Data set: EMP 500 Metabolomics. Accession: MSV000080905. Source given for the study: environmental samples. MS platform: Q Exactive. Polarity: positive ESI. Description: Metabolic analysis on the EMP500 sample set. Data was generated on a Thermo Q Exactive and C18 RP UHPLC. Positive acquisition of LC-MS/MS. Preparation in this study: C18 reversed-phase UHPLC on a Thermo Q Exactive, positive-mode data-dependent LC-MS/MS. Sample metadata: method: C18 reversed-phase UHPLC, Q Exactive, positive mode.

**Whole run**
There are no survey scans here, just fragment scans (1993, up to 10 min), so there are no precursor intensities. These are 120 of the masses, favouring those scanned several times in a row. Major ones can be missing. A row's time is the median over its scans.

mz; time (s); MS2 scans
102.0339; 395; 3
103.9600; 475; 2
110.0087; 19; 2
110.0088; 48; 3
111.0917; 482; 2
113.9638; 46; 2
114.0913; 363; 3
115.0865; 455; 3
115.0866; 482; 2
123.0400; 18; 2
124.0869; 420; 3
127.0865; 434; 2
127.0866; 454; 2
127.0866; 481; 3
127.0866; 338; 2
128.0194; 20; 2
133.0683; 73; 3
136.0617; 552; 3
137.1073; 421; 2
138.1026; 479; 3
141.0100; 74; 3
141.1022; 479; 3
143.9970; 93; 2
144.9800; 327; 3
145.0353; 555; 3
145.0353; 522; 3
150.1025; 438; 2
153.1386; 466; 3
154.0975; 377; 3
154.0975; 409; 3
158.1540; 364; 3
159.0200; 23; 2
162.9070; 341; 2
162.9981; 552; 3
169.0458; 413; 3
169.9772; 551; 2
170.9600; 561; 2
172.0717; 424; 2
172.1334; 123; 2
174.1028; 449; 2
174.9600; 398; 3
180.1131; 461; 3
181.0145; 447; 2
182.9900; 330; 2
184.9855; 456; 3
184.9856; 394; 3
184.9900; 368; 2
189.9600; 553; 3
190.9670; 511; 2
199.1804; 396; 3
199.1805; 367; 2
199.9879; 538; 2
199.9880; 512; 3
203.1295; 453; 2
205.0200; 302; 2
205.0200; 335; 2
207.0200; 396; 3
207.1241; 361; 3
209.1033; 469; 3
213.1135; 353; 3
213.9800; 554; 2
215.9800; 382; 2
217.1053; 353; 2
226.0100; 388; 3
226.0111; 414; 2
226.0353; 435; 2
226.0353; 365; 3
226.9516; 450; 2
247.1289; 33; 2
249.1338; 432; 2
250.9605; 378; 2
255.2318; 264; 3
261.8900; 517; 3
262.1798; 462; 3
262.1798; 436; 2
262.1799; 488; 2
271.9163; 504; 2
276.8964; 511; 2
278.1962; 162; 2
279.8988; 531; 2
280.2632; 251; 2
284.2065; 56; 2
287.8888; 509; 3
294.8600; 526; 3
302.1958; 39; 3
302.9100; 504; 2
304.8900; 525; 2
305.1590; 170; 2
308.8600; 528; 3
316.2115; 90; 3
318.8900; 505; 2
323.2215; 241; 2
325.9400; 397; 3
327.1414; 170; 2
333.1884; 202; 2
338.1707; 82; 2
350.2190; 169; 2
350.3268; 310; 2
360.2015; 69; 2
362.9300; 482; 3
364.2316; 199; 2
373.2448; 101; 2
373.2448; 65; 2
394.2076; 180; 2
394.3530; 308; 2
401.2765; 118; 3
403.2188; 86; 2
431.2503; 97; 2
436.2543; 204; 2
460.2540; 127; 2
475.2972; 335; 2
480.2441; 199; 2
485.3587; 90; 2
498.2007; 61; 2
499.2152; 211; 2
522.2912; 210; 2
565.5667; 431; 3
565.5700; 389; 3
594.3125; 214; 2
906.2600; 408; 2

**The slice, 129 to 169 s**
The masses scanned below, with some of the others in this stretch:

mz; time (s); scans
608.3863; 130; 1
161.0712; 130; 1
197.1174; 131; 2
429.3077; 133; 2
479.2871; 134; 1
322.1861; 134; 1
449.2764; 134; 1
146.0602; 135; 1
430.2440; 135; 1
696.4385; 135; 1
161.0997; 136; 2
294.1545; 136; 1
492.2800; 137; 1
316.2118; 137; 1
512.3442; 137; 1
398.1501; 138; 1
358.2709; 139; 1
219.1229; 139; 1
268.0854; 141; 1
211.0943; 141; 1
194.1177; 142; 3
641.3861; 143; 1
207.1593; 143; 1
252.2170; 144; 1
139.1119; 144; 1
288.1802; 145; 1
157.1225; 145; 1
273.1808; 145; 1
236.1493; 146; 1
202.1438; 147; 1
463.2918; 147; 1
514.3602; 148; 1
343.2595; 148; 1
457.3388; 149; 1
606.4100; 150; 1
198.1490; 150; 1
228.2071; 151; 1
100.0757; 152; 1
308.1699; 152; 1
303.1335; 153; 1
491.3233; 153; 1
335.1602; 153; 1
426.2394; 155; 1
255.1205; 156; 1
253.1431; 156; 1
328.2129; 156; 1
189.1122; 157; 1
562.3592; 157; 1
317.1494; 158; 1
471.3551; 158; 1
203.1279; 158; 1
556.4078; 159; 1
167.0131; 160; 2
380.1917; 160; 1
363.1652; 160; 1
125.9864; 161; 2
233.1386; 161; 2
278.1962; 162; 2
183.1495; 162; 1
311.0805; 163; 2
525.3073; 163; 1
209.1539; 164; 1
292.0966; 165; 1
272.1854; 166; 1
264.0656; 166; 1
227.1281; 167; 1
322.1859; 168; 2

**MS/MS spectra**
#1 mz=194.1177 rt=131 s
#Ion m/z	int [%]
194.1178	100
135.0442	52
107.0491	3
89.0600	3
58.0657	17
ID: Likely formula C11H16NO2 ([M]+, ion C11H16NO2+).
Candidates for C11H16NO2 [M]+, with the chance of each: 57% (4-carboxyphenyl)methyl-trimethylazanium, C[N+](C)(C)Cc1ccc(C(=O)O)cc1; 6% (3-carboxyphenyl)methyl-trimethylazanium, C[N+](C)(C)Cc1cccc(C(=O)O)c1; 37% something else
Assigned peaks: 194.1178 = C11H16NO2+ (precursor); 135.0442 = C8H7O2+ (C3H9N lost); 107.0491 = C7H7O+ (C4H9NO lost); 58.0657 = C3H8N+

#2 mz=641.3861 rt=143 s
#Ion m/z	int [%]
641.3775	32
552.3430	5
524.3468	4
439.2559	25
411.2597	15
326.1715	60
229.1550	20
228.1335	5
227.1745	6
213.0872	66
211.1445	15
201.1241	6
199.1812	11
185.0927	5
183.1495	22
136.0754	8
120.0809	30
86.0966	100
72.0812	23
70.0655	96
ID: Tentative composition C30H53N6O9+.
Candidates for C30H52N6O9 [M+H]+, with the chance of each: 6% CCC(C)C(N)C(=O)NC(CCC(=O)O)C(=O)NC(CC(C)C)C(=O)N1CCCC1C(=O)NC(CC(C)C)C(=O)NCC(=O)O; 4% CCC(C)C(NC(=O)C1CCCN1C(=O)C(CC(=O)O)NC(=O)C(CC(C)C)NC(=O)C(N)CC(C)C)C(=O)NC(C)C(=O)O (in silico); 3% CCC(C)C(NC(=O)C1CCCN1C(=O)C(CC(C)C)NC(=O)C(N)CC(C)C)C(=O)NC(CC(=O)O)C(=O)NC(C)C(=O)O (in silico); 87% something else
Assigned peaks: 524.3468 = C26H46N5O6+; 439.2559 = C21H35N4O6+; 326.1715 = C15H24N3O5+; 229.1550 = C11H21N2O3+; 213.0872 = C9H13N2O4+; 211.1445 = C11H19N2O2+; 201.1241 = C9H17N2O3+; 199.1812 = C11H23N2O+; 185.0927 = C8H13N2O3+; 183.1495 = C10H19N2O+; 136.0754 = C8H10NO+; 120.0809 = C8H10N+; 86.0966 = C5H12N+; 72.0812 = C4H10N+; 70.0655 = C4H8N+

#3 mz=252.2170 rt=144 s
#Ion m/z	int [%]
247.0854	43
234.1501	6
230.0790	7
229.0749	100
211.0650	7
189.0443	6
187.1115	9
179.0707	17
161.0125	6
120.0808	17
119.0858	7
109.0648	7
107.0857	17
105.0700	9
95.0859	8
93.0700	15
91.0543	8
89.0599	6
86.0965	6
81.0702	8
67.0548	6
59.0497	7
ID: Not annotated.

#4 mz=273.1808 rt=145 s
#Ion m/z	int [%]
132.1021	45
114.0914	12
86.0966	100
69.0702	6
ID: Likely formula C13H24N2O4 ([M+H]+, ion C13H25N2O4+).
Assigned peaks: 132.1021 = C6H14NO2+; 114.0914 = C6H12NO+; 86.0966 = C5H12N+; 69.0702 = C5H9+

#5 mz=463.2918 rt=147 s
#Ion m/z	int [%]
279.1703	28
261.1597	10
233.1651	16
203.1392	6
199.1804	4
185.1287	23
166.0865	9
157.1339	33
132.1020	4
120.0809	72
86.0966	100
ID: Likely formula C24H38N4O5 ([M+H]+, ion C24H39N4O5+).
Assigned peaks: 279.1703 = C15H23N2O3+; 261.1597 = C15H21N2O2+; 233.1651 = C14H21N2O+; 203.1392 = C9H19N2O3+; 199.1804 = C11H23N2O+; 185.1287 = C9H17N2O2+; 166.0865 = C9H12NO2+; 157.1339 = C8H17N2O+; 132.1020 = C6H14NO2+; 120.0809 = C8H10N+; 86.0966 = C5H12N+

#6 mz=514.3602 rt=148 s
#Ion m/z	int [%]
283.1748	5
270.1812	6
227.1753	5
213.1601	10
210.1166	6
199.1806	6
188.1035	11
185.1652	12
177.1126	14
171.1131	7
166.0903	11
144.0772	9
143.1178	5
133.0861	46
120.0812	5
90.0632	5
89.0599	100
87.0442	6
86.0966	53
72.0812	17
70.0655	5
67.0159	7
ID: Likely formula C25H47N5O6 ([M+H]+, ion C25H48N5O6+). A better scan would help confirm this.
Assigned peaks: 270.1812 = C13H24N3O3+; 227.1753 = C12H23N2O2+; 213.1601 = C11H21N2O2+; 199.1806 = C11H23N2O+; 188.1035 = C7H14N3O3+; 185.1652 = C10H21N2O+; 171.1131 = C8H15N2O2+; 144.0772 = C5H10N3O2+; 143.1178 = C7H15N2O+; 120.0812 = C8H10N+; 87.0442 = C4H7O2+; 86.0966 = C5H12N+; 72.0812 = C4H10N+; 70.0655 = C4H8N+

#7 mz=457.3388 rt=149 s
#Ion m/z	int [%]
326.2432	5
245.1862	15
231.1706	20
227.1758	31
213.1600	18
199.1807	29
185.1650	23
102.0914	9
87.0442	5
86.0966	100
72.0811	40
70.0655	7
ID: Likely formula C23H44N4O5 ([M+H]+, ion C23H45N4O5+).
Assigned peaks: 326.2432 = C17H32N3O3+; 245.1862 = C12H25N2O3+; 231.1706 = C11H23N2O3+; 227.1758 = C12H23N2O2+; 213.1600 = C11H21N2O2+; 199.1807 = C11H23N2O+; 185.1650 = C10H21N2O+; 102.0914 = C5H12NO+; 87.0442 = C4H7O2+; 86.0966 = C5H12N+; 72.0811 = C4H10N+; 70.0655 = C4H8N+

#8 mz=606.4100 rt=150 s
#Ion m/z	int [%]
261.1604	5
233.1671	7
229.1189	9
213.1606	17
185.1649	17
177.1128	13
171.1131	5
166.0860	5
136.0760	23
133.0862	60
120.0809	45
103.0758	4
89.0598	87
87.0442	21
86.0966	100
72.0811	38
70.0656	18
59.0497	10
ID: Tentative composition C27H60NO13+.
Assigned peaks: 177.1128 = C8H17O4+; 166.0860 = C9H12NO2+; 133.0862 = C6H13O3+; 103.0758 = C5H11O2+; 89.0598 = C4H9O2+; 87.0442 = C4H7O2+; 59.0497 = C3H7O+

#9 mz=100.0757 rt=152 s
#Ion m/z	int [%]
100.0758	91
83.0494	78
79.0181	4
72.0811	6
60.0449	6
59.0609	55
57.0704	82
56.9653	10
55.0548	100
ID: The ion is C5H10NO+.
Assigned peaks: 100.0758 = C5H10NO+ (precursor); 83.0494 = C5H7O+ (NH3 lost); 72.0811 = C4H10N+ (CO lost); 60.0449 = C2H6NO+ (C3H4 lost); 57.0704 = C4H9+ (HNCO lost); 55.0548 = C4H7+ (CH3NO lost)

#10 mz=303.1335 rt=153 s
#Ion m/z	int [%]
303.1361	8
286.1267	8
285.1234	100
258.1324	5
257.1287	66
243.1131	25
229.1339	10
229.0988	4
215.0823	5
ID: The ion is C16H19N2O4+.
Assigned peaks: 303.1361 = C16H19N2O4+ (precursor); 285.1234 = C16H17N2O3+ (H2O lost); 257.1287 = C15H17N2O2+ (CH2O2 lost); 243.1131 = C14H15N2O2+ (C2H4O2 lost); 229.1339 = C14H17N2O+ (C2H2O3 lost); 229.0988 = C13H13N2O2+ (C3H6O2 lost); 215.0823 = C12H11N2O2+ (C4H8O2 lost)

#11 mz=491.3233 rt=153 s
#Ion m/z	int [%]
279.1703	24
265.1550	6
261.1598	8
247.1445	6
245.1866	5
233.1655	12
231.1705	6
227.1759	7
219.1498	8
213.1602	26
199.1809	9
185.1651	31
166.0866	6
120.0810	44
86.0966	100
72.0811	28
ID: Likely formula C26H42N4O5 ([M+H]+, ion C26H43N4O5+).
Assigned peaks: 279.1703 = C15H23N2O3+; 265.1550 = C14H21N2O3+; 261.1598 = C15H21N2O2+; 247.1445 = C14H19N2O2+; 245.1866 = C12H25N2O3+; 233.1655 = C14H21N2O+; 231.1705 = C11H23N2O3+; 227.1759 = C12H23N2O2+; 219.1498 = C13H19N2O+; 213.1602 = C11H21N2O2+; 199.1809 = C11H23N2O+; 185.1651 = C10H21N2O+; 166.0866 = C9H12NO2+; 120.0810 = C8H10N+; 86.0966 = C5H12N+; 72.0811 = C4H10N+

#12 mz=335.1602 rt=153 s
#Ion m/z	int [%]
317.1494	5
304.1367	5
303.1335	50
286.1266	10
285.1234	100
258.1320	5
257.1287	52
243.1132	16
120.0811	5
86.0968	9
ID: Likely formula C17H22N2O5 ([M+H]+, ion C17H23N2O5+).
Assigned peaks: 317.1494 = C17H21N2O4+ (H2O lost); 303.1335 = C16H19N2O4+ (CH4O lost); 285.1234 = C16H17N2O3+; 257.1287 = C15H17N2O2+ (C2H6O3 lost); 243.1132 = C14H15N2O2+ (C3H8O3 lost); 120.0811 = C8H10N+; 86.0968 = C5H12N+

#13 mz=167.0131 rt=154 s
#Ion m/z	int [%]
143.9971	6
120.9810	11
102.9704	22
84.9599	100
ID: Likely inorganic or metal-containing ion.

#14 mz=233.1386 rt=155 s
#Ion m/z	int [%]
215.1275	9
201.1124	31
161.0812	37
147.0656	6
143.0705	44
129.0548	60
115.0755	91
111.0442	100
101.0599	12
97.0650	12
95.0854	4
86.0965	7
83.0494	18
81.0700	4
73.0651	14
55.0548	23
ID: Likely formula C11H20O5 ([M+H]+, ion C11H21O5+).
Candidates for C11H20O5 [M+H]+, with the chance of each: 26% 6-O-(4-hydroxybutyl) 1-O-methyl hexanedioate, COC(=O)CCCCC(=O)OCCCCO; 16% 7-(4-hydroxybutoxy)-7-oxoheptanoic acid, O=C(O)CCCCCC(=O)OCCCCO; 3% neopentyl glycol adipate, CC(C)(CO)COC(=O)CCCCC(=O)O; 55% something else
Assigned peaks: 215.1275 = C11H19O4+ (H2O lost); 201.1124 = C10H17O4+ (CH4O lost); 161.0812 = C7H13O4+ (C4H8O lost); 147.0656 = C6H11O4+ (C5H10O lost); 143.0705 = C7H11O3+ (C4H10O2 lost); 129.0548 = C6H9O3+; 115.0755 = C6H11O2+; 111.0442 = C6H7O2+; 101.0599 = C5H9O2+; 97.0650 = C6H9O+; 95.0854 = C7H11+; 83.0494 = C5H7O+; 81.0700 = C6H9+; 73.0651 = C4H9O+; 55.0548 = C4H7+

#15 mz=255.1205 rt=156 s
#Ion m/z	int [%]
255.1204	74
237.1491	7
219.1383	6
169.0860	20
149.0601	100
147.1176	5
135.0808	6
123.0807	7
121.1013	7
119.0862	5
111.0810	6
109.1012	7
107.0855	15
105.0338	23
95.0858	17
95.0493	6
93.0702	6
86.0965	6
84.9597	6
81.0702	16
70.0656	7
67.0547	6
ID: The ion is C11H20NaO5+. Another ion of the same compound would help confirm this.
Assigned peaks: 255.1204 = C11H20NaO5+ (precursor); 169.0860 = C9H13O3+; 149.0601 = C9H9O2+; 135.0808 = C9H11O+; 123.0807 = C8H11O+; 121.1013 = C9H13+; 119.0862 = C9H11+; 111.0810 = C7H11O+; 109.1012 = C8H13+; 107.0855 = C8H11+; 105.0338 = C7H5O+; 95.0858 = C7H11+; 95.0493 = C6H7O+; 93.0702 = C7H9+; 81.0702 = C6H9+; 67.0547 = C5H7+

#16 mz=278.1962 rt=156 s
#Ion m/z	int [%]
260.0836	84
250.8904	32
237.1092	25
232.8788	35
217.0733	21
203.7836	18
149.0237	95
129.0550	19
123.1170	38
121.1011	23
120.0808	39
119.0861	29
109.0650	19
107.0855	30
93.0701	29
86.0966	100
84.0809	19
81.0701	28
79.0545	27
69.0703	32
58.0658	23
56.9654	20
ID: The ion is C13H28NO5+. A better scan would help confirm this.
Assigned peaks: 129.0550 = C6H9O3+; 123.1170 = C9H15+; 121.1011 = C9H13+; 119.0861 = C9H11+; 109.0650 = C7H9O+; 107.0855 = C8H11+; 93.0701 = C7H9+; 81.0701 = C6H9+; 79.0545 = C6H7+; 69.0703 = C5H9+

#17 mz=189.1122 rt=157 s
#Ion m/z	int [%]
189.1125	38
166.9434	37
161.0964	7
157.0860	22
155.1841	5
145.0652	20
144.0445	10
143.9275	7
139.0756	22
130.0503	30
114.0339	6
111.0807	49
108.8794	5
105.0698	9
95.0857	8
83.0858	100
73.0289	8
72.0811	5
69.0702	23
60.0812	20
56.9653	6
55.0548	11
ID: Likely formula C9H16O4 ([M+H]+, ion C9H17O4+).
Assigned peaks: 189.1125 = C9H17O4+ (precursor); 157.0860 = C8H13O3+ (CH4O lost); 139.0756 = C8H11O2+; 111.0807 = C7H11O+ (C2H6O3 lost); 105.0698 = C8H9+; 95.0857 = C7H11+ (C2H6O4 lost); 83.0858 = C6H11+; 73.0289 = C3H5O2+; 69.0702 = C5H9+; 55.0548 = C4H7+

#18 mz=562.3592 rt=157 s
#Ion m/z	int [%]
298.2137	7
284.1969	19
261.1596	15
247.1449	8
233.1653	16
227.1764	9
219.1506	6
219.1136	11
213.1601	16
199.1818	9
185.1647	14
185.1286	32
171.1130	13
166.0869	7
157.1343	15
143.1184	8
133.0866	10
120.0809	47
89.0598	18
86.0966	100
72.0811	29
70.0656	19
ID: Likely formula C29H47N5O6 ([M+H]+, ion C29H48N5O6+).
Assigned peaks: 298.2137 = C15H28N3O3+; 284.1969 = C14H26N3O3+; 261.1596 = C15H21N2O2+; 247.1449 = C14H19N2O2+; 233.1653 = C14H21N2O+; 227.1764 = C12H23N2O2+; 219.1506 = C13H19N2O+; 219.1136 = C12H15N2O2+; 213.1601 = C11H21N2O2+; 199.1818 = C11H23N2O+; 185.1647 = C10H21N2O+; 185.1286 = C9H17N2O2+; 171.1130 = C8H15N2O2+; 166.0869 = C9H12NO2+; 157.1343 = C8H17N2O+; 143.1184 = C7H15N2O+; 120.0809 = C8H10N+; 86.0966 = C5H12N+; 72.0811 = C4H10N+; 70.0656 = C4H8N+

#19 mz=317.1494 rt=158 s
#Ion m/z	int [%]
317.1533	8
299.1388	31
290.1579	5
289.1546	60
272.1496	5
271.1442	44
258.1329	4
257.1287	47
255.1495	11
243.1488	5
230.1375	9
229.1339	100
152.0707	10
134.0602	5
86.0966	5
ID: Elutes with scan 12, and together they fit one molecule, C17H22N2O5, as [M+H]+ there and [M+H-H2O]+ here. That would make the ion C17H21N2O4+.
Candidates for C17H20N2O4 [M+H]+, with the chance of each: 11% CCC1=C(C)C(=O)NC1=Cc1[nH]c(C=O)c(CCC(=O)O)c1C (in silico); 5% CCC1=C(C)C(=Cc2[nH]c(C=O)c(CCC(=O)O)c2C)NC1=O (in silico); 84% something else
Assigned peaks: 317.1533 = C17H21N2O4+ (precursor); 299.1388 = C17H19N2O3+ (H2O lost); 289.1546 = C16H21N2O3+ (CO lost); 271.1442 = C16H19N2O2+ (CH2O2 lost); 257.1287 = C15H17N2O2+ (C2H4O2 lost); 255.1495 = C16H19N2O+ (CH2O3 lost); 243.1488 = C15H19N2O+ (C2H2O3 lost); 229.1339 = C14H17N2O+ (C3H4O3 lost); 152.0707 = C8H10NO2+; 134.0602 = C8H8NO+; 86.0966 = C5H12N+

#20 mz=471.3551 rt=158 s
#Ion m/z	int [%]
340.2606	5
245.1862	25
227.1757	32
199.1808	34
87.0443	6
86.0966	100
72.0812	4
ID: Likely formula C24H46N4O5 ([M+H]+, ion C24H47N4O5+).
Assigned peaks: 340.2606 = C18H34N3O3+; 245.1862 = C12H25N2O3+; 227.1757 = C12H23N2O2+; 199.1808 = C11H23N2O+; 87.0443 = C4H7O2+; 86.0966 = C5H12N+; 72.0812 = C4H10N+

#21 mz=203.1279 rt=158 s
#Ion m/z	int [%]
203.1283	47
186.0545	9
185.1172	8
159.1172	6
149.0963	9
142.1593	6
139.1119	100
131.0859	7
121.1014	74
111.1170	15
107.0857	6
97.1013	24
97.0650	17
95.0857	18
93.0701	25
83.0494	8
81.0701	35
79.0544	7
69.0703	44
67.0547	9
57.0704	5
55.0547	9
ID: Neutral formula C10H18O4 ([M+H]+); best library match Sebacic acid, SMILES O=C(O)CCCCCCCCC(=O)O. Shorthand FA 10:1;O2.
Assigned peaks: 203.1283 = C10H19O4+ (precursor); 149.0963 = C10H13O+ (3 H2O lost); 139.1119 = C9H15O+ (CH2O2 + H2O lost); 131.0859 = C10H11+; 121.1014 = C9H13+; 111.1170 = C8H15+ (C2H4O4 lost); 107.0857 = C8H11+; 97.1013 = C7H13+; 97.0650 = C6H9O+; 95.0857 = C7H11+; 93.0701 = C7H9+; 83.0494 = C5H7O+; 81.0701 = C6H9+; 79.0544 = C6H7+; 69.0703 = C5H9+; 67.0547 = C5H7+; 55.0547 = C4H7+

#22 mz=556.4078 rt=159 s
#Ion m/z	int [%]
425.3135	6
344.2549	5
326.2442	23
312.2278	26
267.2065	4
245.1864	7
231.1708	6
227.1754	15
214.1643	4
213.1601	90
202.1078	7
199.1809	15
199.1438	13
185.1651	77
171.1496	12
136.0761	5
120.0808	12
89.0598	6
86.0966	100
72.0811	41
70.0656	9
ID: Likely formula C28H53N5O6 ([M+H]+, ion C28H54N5O6+).
Assigned peaks: 425.3135 = C22H41N4O4+; 344.2549 = C17H34N3O4+; 326.2442 = C17H32N3O3+; 312.2278 = C16H30N3O3+; 267.2065 = C15H27N2O2+; 245.1864 = C12H25N2O3+; 231.1708 = C11H23N2O3+; 227.1754 = C12H23N2O2+; 213.1601 = C11H21N2O2+; 202.1078 = C9H16NO4+; 199.1809 = C11H23N2O+; 199.1438 = C10H19N2O2+; 185.1651 = C10H21N2O+; 171.1496 = C9H19N2O+; 136.0761 = C8H10NO+; 120.0808 = C8H10N+; 86.0966 = C5H12N+; 72.0811 = C4H10N+; 70.0656 = C4H8N+

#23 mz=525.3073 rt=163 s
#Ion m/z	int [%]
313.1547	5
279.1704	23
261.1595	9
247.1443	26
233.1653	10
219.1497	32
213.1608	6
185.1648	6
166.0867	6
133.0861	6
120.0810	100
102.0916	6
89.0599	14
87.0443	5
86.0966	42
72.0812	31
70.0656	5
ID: Likely formula C29H40N4O5 ([M+H]+, ion C29H41N4O5+).
Assigned peaks: 313.1547 = C18H21N2O3+; 279.1704 = C15H23N2O3+; 261.1595 = C15H21N2O2+; 247.1443 = C14H19N2O2+; 233.1653 = C14H21N2O+; 219.1497 = C13H19N2O+; 213.1608 = C11H21N2O2+; 185.1648 = C10H21N2O+; 166.0867 = C9H12NO2+; 120.0810 = C8H10N+; 102.0916 = C5H12NO+; 87.0443 = C4H7O2+; 86.0966 = C5H12N+; 72.0812 = C4H10N+; 70.0656 = C4H8N+

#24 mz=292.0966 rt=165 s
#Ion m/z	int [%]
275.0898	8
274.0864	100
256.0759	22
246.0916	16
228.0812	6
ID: Likely formula C18H13NO3 ([M+H]+, ion C18H14NO3+).
Assigned peaks: 274.0864 = C18H12NO2+ (H2O lost); 256.0759 = C18H10NO+ (2 H2O lost); 246.0916 = C17H12NO+ (CH2O2 lost); 228.0812 = C17H10N+ (CH2O2 + H2O lost)

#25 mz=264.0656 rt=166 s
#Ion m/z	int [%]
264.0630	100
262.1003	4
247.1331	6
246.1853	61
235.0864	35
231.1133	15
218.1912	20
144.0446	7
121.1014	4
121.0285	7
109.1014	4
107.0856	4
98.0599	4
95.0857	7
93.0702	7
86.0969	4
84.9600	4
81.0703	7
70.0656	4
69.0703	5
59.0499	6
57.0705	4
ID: Fragments with one fitting formula: 93.0702 C7H9+, 86.0969 C5H12N+, 81.0703 C6H9+, 70.0656 C4H8N+, 69.0703 C5H9+, 59.0499 C3H7O+, 57.0705 C4H9+.

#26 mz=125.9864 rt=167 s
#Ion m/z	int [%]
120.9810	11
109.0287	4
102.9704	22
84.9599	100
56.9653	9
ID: Probably not a sample metabolite as such: calcium adduct ion, CaC3H4NO2+.

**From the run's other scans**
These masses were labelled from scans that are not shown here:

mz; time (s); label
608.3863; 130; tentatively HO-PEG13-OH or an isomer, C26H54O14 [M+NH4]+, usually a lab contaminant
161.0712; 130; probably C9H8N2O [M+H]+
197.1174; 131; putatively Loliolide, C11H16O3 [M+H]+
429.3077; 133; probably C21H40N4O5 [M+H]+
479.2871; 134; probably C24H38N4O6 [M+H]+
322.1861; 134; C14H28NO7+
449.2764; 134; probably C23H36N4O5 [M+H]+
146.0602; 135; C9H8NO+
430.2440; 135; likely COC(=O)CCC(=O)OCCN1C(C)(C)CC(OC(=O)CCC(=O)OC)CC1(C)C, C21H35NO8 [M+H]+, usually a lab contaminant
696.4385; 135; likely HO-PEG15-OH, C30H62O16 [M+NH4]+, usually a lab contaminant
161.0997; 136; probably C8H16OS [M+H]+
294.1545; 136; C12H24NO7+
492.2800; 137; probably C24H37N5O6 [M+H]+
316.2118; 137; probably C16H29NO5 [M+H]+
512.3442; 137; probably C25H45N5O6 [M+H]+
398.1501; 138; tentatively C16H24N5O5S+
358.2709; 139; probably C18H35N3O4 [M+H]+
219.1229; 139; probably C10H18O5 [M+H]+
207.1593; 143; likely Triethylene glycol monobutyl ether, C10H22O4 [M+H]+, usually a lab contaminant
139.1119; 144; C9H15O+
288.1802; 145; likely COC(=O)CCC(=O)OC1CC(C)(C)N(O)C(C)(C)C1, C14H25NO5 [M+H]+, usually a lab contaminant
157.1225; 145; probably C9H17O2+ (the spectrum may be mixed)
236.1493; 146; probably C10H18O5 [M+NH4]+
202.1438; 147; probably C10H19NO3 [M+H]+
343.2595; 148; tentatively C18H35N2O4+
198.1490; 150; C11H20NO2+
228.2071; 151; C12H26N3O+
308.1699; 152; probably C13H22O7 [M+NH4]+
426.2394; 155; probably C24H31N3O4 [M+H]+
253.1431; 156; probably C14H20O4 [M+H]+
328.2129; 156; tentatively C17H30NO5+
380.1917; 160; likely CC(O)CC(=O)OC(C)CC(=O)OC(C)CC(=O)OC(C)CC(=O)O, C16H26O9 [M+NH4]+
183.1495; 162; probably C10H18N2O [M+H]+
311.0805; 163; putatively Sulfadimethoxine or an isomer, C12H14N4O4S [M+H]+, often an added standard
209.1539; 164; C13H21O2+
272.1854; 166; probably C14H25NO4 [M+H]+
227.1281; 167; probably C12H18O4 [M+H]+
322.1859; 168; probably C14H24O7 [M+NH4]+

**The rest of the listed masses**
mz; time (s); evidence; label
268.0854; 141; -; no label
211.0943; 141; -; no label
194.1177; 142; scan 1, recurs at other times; probably C11H16NO2 [M]+ (perhaps background, or a peak's tail)
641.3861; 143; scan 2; tentatively C30H53N6O9+
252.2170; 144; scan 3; no label
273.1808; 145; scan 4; probably C13H24N2O4 [M+H]+
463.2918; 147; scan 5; probably C24H38N4O5 [M+H]+
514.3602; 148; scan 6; probably C25H47N5O6 [M+H]+
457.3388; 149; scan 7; probably C23H44N4O5 [M+H]+
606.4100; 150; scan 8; tentatively C27H60NO13+
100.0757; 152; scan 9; C5H10NO+
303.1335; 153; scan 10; C16H19N2O4+
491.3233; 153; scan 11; probably C26H42N4O5 [M+H]+
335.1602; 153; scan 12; probably C17H22N2O5 [M+H]+
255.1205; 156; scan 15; probably C11H20NaO5+
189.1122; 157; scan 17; probably C9H16O4 [M+H]+
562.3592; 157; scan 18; probably C29H47N5O6 [M+H]+
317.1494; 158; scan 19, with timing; probably [M+H-H2O]+ of the molecule that gives 335.1602 (C17H22N2O5)
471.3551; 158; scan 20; probably C24H46N4O5 [M+H]+
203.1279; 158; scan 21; putatively Sebacic acid, C10H18O4 [M+H]+
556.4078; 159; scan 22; probably C28H53N5O6 [M+H]+
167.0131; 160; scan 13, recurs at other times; probably an inorganic or metal-containing ion (perhaps background, or a peak's tail)
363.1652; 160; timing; probably [M+H]+ of the molecule that gives 380.1917 (C16H26O9)
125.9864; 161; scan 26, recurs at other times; probably a calcium adduct ion (perhaps background, or a peak's tail)
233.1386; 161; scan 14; probably C11H20O5 [M+H]+
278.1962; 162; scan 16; probably C13H28NO5+
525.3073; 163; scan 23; probably C29H40N4O5 [M+H]+
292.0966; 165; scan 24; probably C18H13NO3 [M+H]+
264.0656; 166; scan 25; no label

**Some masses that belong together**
- At 153 s, 2 masses probably come from one molecule, C17H22N2O5: 335.1602 [M+H]+ and 317.1494 [M+H-H2O]+.
- At 160 s, 2 masses probably come from one molecule, likely CC(O)CC(=O)OC(C)CC(=O)OC(C)CC(=O)OC(C)CC(=O)O (C16H26O9): 380.1917 [M+NH4]+ and 363.1652 [M+H]+.